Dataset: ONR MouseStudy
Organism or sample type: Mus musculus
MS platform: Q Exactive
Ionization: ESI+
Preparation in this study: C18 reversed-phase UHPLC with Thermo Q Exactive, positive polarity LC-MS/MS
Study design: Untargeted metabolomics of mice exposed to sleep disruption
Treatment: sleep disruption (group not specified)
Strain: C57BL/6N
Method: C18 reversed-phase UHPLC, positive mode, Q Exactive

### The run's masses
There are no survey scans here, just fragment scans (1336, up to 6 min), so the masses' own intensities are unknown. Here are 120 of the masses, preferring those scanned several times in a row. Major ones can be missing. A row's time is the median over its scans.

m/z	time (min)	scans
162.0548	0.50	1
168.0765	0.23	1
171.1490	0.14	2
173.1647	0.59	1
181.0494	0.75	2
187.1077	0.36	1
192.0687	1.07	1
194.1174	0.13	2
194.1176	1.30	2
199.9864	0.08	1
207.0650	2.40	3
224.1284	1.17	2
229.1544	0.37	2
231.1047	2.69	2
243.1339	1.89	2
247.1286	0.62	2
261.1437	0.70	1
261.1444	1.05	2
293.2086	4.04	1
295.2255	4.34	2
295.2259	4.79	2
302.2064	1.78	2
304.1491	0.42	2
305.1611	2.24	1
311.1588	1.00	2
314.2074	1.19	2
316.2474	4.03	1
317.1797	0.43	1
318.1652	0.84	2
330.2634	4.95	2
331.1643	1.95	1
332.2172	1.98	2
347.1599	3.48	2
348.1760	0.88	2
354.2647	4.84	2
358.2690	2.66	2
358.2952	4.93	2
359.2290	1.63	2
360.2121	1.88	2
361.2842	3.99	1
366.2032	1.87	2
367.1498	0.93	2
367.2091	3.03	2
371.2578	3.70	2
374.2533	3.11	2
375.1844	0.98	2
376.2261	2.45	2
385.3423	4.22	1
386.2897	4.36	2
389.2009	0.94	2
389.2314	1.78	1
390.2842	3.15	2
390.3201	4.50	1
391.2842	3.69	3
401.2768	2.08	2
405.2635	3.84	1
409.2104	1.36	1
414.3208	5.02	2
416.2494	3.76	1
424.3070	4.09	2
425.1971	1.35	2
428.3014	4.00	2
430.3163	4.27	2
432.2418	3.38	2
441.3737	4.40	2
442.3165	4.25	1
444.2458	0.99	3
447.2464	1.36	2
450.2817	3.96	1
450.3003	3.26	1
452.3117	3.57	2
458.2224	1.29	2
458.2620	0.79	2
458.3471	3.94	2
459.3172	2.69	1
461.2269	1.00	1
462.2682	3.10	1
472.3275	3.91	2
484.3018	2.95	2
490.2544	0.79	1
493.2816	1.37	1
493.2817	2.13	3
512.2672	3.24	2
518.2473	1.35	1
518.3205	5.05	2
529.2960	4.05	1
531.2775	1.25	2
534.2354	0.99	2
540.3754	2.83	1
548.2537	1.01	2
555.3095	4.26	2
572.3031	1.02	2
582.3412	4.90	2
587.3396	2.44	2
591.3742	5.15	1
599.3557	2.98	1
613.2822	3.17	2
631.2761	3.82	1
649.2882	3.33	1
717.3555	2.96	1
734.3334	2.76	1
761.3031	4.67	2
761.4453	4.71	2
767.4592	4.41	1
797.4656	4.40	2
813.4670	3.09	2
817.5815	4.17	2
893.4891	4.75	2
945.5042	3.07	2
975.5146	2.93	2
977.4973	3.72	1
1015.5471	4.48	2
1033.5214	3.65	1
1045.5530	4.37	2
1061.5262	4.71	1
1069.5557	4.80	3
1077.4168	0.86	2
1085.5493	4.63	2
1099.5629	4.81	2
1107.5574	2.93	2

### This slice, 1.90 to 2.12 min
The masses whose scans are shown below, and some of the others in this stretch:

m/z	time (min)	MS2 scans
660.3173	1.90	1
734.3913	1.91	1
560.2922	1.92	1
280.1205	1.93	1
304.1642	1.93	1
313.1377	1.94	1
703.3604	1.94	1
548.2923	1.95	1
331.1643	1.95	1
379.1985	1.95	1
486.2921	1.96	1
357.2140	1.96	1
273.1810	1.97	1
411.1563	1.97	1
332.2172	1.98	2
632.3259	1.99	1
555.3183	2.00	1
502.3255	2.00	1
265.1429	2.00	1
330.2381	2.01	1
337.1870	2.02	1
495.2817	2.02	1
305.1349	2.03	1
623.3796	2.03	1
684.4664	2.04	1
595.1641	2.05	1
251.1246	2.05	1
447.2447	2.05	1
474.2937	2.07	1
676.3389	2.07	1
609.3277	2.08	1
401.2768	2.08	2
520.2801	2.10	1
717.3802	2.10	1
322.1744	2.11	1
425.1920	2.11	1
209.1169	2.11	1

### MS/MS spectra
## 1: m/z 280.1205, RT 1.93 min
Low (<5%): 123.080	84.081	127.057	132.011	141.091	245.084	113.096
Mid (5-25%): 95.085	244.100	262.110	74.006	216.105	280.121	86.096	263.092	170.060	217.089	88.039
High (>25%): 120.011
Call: Peaks explained: 244.100 C11H18NO3S+, 120.011 C3H6NO2S+, 95.085 C7H11+. C11H22NO5S+; most likely C11H21NO5S as [M+H]+. No structure assigned. Estimated probability 0.98. Class: Carboxylic acids and derivatives.
Chance of each structure for C11H21NO5S [M+H]+:
- 15% CCCCCC(O)C(SCC(N)C(=O)O)C(=O)O (in silico)
- 85% other

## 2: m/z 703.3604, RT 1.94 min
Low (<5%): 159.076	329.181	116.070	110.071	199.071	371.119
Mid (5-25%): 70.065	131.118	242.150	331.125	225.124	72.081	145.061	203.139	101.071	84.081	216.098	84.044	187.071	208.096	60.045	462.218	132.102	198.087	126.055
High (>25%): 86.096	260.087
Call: Assigned product ions: 260.087 C9H14N3O6+, 86.096 C5H12N+, 70.065 C4H8N+. C29H51N8O12+; most likely C29H50N8O12 as [M+H]+. No structure assigned. Estimated probability 0.91.

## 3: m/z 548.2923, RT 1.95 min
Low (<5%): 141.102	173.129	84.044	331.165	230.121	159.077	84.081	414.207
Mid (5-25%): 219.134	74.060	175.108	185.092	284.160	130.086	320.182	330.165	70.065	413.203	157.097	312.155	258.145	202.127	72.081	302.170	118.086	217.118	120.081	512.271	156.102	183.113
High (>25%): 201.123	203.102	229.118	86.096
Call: C23H42N5O10+; most likely C23H41N5O10 as [M+H]+. No structure assigned. Estimated probability 0.99. Class: Carboxylic acids and derivatives.

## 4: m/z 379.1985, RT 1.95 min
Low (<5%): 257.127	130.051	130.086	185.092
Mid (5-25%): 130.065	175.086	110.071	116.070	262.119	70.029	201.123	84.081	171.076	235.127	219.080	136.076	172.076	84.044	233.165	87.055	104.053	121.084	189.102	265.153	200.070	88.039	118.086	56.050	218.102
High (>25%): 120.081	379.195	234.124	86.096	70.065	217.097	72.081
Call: By mass alone: 130.065 C9H8N+, 120.081 C8H10N+, 86.096 C5H12N+, 72.081 C4H10N+, 70.065 C4H8N+.

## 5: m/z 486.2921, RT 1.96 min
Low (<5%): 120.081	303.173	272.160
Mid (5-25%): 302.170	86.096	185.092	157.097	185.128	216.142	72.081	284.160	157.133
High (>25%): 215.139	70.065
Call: Assigned ions: 302.170 C13H24N3O5+, 215.139 C10H19N2O3+, 185.092 C8H13N2O3+, 157.097 C7H13N2O2+, 86.096 C5H12N+, 70.065 C4H8N+. C22H40N5O7+; most likely C22H39N5O7 as [M+H]+. No structure assigned. Estimated probability 1.00. Class: Polypeptides.
Chance of each structure for C22H39N5O7 [M+H]+:
- 6% CC(C)CC(NC(=O)C(C)N)C(=O)NC(CO)C(=O)N1CCCC1C(=O)NC(C(=O)O)C(C)C (in silico)
- 6% CC(C)CC(N)C(=O)NC(C)C(=O)NC(CO)C(=O)N1CCCC1C(=O)NC(C(=O)O)C(C)C (in silico)
- 88% other

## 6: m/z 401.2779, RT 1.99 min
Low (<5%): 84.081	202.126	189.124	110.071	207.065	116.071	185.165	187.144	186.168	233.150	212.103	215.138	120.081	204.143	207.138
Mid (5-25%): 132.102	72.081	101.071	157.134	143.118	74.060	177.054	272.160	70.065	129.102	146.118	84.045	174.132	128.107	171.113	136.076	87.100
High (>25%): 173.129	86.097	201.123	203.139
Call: Tentative formulas, best first: C24H37N2O3+ 0.23. By mass alone: 173.129 C8H17N2O2+, 132.102 C6H14NO2+, 101.071 C4H9N2O+, 86.097 C5H12N+, 72.081 C4H10N+.

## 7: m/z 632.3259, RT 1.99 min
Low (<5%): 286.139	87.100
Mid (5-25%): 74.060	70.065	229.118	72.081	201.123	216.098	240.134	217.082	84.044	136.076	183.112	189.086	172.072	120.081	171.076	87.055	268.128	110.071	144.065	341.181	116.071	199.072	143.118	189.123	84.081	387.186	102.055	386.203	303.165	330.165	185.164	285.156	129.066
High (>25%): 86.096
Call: By mass alone: 86.096 C5H12N+, 84.044 C4H6NO+, 74.060 C3H8NO+, 72.081 C4H10N+, 70.065 C4H8N+.

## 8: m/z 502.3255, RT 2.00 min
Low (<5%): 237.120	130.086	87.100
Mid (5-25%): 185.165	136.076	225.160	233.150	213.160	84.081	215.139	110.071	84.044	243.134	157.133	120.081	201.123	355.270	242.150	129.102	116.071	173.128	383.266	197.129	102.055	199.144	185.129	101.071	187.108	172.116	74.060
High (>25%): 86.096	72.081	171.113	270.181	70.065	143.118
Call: Assigned product ions: 270.181 C13H24N3O3+, 171.113 C8H15N2O2+, 86.096 C5H12N+, 72.081 C4H10N+. C23H44N5O7+; most likely C23H43N5O7 as [M+H]+. No structure assigned. Estimated probability 0.97.

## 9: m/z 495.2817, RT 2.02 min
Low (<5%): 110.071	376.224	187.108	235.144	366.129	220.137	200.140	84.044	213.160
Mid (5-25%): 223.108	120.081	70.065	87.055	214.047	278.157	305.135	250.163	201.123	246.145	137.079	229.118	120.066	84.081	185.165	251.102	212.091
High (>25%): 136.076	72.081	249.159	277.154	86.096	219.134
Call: Assigned ions: 277.154 C15H21N2O3+, 249.159 C14H21N2O2+, 136.076 C8H10NO+, 72.081 C4H10N+. C24H39N4O7+; most likely C24H38N4O7 as [M+H]+. No structure assigned. Estimated probability 0.96.

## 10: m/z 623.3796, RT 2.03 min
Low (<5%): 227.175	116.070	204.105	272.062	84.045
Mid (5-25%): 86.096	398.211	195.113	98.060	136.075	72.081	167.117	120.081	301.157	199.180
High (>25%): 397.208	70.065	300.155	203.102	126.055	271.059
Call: Peaks explained: 397.208 C18H29N4O6+, 70.065 C4H8N+. C30H51N6O8+; most likely C30H50N6O8 as [M+H]+. No structure assigned. Estimated probability 0.95. Class: Polypeptides.

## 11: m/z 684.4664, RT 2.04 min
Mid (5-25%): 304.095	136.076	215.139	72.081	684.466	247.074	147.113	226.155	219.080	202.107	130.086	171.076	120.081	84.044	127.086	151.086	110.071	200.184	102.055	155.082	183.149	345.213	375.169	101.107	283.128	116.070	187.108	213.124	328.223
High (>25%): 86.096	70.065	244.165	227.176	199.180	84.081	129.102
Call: Assigned product ions: 244.165 C11H22N3O3+, 86.096 C5H12N+, 70.065 C4H8N+. C33H62N7O8+; most likely C33H61N7O8 as [M+H]+. No structure assigned. Estimated probability 0.93. Class: Polypeptides.

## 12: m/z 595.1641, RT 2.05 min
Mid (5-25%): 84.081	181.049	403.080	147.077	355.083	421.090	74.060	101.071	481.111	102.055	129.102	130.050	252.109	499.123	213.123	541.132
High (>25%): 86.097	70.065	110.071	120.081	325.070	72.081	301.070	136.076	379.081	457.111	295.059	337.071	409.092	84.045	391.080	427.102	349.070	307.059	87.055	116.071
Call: Mass differences fit 3 H2O to 541.132. By mass alone: 120.081 C8H10N+, 110.071 C5H8N3+, 86.097 C5H12N+, 72.081 C4H10N+, 70.065 C4H8N+.

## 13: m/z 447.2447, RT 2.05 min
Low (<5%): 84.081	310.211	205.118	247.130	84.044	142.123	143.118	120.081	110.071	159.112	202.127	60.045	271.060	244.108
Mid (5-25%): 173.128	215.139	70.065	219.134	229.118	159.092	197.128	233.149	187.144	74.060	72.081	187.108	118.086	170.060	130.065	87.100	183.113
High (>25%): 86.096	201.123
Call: Fragments: 219.134 C9H19N2O4+, 215.139 C10H19N2O3+, 201.123 C9H17N2O3+, 173.128 C8H17N2O2+, 86.096 C5H12N+, 70.065 C4H8N+. C19H35N4O8+; most likely C19H34N4O8 as [M+H]+. No structure assigned. Estimated probability 0.81.

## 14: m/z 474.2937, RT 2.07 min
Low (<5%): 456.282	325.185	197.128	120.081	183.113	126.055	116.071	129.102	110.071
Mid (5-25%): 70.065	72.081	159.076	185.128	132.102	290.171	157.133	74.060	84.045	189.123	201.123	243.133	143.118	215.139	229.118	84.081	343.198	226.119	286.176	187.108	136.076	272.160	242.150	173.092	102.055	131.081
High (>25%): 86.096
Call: Fragments: 86.096 C5H12N+, 70.065 C4H8N+. Ion formula probably C21H40N5O7+. Estimated probability 0.74.

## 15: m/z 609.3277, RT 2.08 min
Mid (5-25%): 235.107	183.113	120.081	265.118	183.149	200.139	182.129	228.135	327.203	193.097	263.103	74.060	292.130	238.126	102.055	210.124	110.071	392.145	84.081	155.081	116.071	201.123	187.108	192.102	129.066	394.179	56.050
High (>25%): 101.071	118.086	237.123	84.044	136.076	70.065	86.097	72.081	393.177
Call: Ion formula probably C33H45N4O7+. This spectrum alone may not be enough to confirm it. Estimated probability 0.63.

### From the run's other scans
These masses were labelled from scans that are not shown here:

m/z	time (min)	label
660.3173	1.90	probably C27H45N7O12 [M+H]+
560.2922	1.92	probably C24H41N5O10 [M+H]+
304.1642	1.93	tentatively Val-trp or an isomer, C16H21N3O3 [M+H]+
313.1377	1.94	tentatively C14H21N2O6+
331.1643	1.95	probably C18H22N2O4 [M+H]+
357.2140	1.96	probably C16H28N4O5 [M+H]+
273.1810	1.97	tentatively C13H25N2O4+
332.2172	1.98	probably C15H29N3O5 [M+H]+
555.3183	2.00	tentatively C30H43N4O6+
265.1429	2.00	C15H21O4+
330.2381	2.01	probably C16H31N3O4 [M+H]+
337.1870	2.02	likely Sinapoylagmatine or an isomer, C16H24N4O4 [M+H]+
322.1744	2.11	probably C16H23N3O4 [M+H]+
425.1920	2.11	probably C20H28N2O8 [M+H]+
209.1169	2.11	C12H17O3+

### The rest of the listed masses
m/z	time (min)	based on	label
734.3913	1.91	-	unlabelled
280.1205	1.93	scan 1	probably C11H21NO5S [M+H]+
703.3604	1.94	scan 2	probably C29H50N8O12 [M+H]+
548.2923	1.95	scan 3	probably C23H41N5O10 [M+H]+
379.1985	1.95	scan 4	unlabelled
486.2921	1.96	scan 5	probably C22H39N5O7 [M+H]+
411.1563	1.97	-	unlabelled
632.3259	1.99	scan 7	unlabelled
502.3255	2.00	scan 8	probably C23H43N5O7 [M+H]+
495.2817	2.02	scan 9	probably C24H38N4O7 [M+H]+
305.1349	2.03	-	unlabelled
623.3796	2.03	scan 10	probably C30H50N6O8 [M+H]+
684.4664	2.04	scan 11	probably C33H61N7O8 [M+H]+
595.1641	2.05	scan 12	unlabelled
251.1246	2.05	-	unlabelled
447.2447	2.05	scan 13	probably C19H34N4O8 [M+H]+
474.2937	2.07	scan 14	tentatively C21H40N5O7+
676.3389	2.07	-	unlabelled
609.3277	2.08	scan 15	tentatively C33H45N4O7+
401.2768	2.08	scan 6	unlabelled
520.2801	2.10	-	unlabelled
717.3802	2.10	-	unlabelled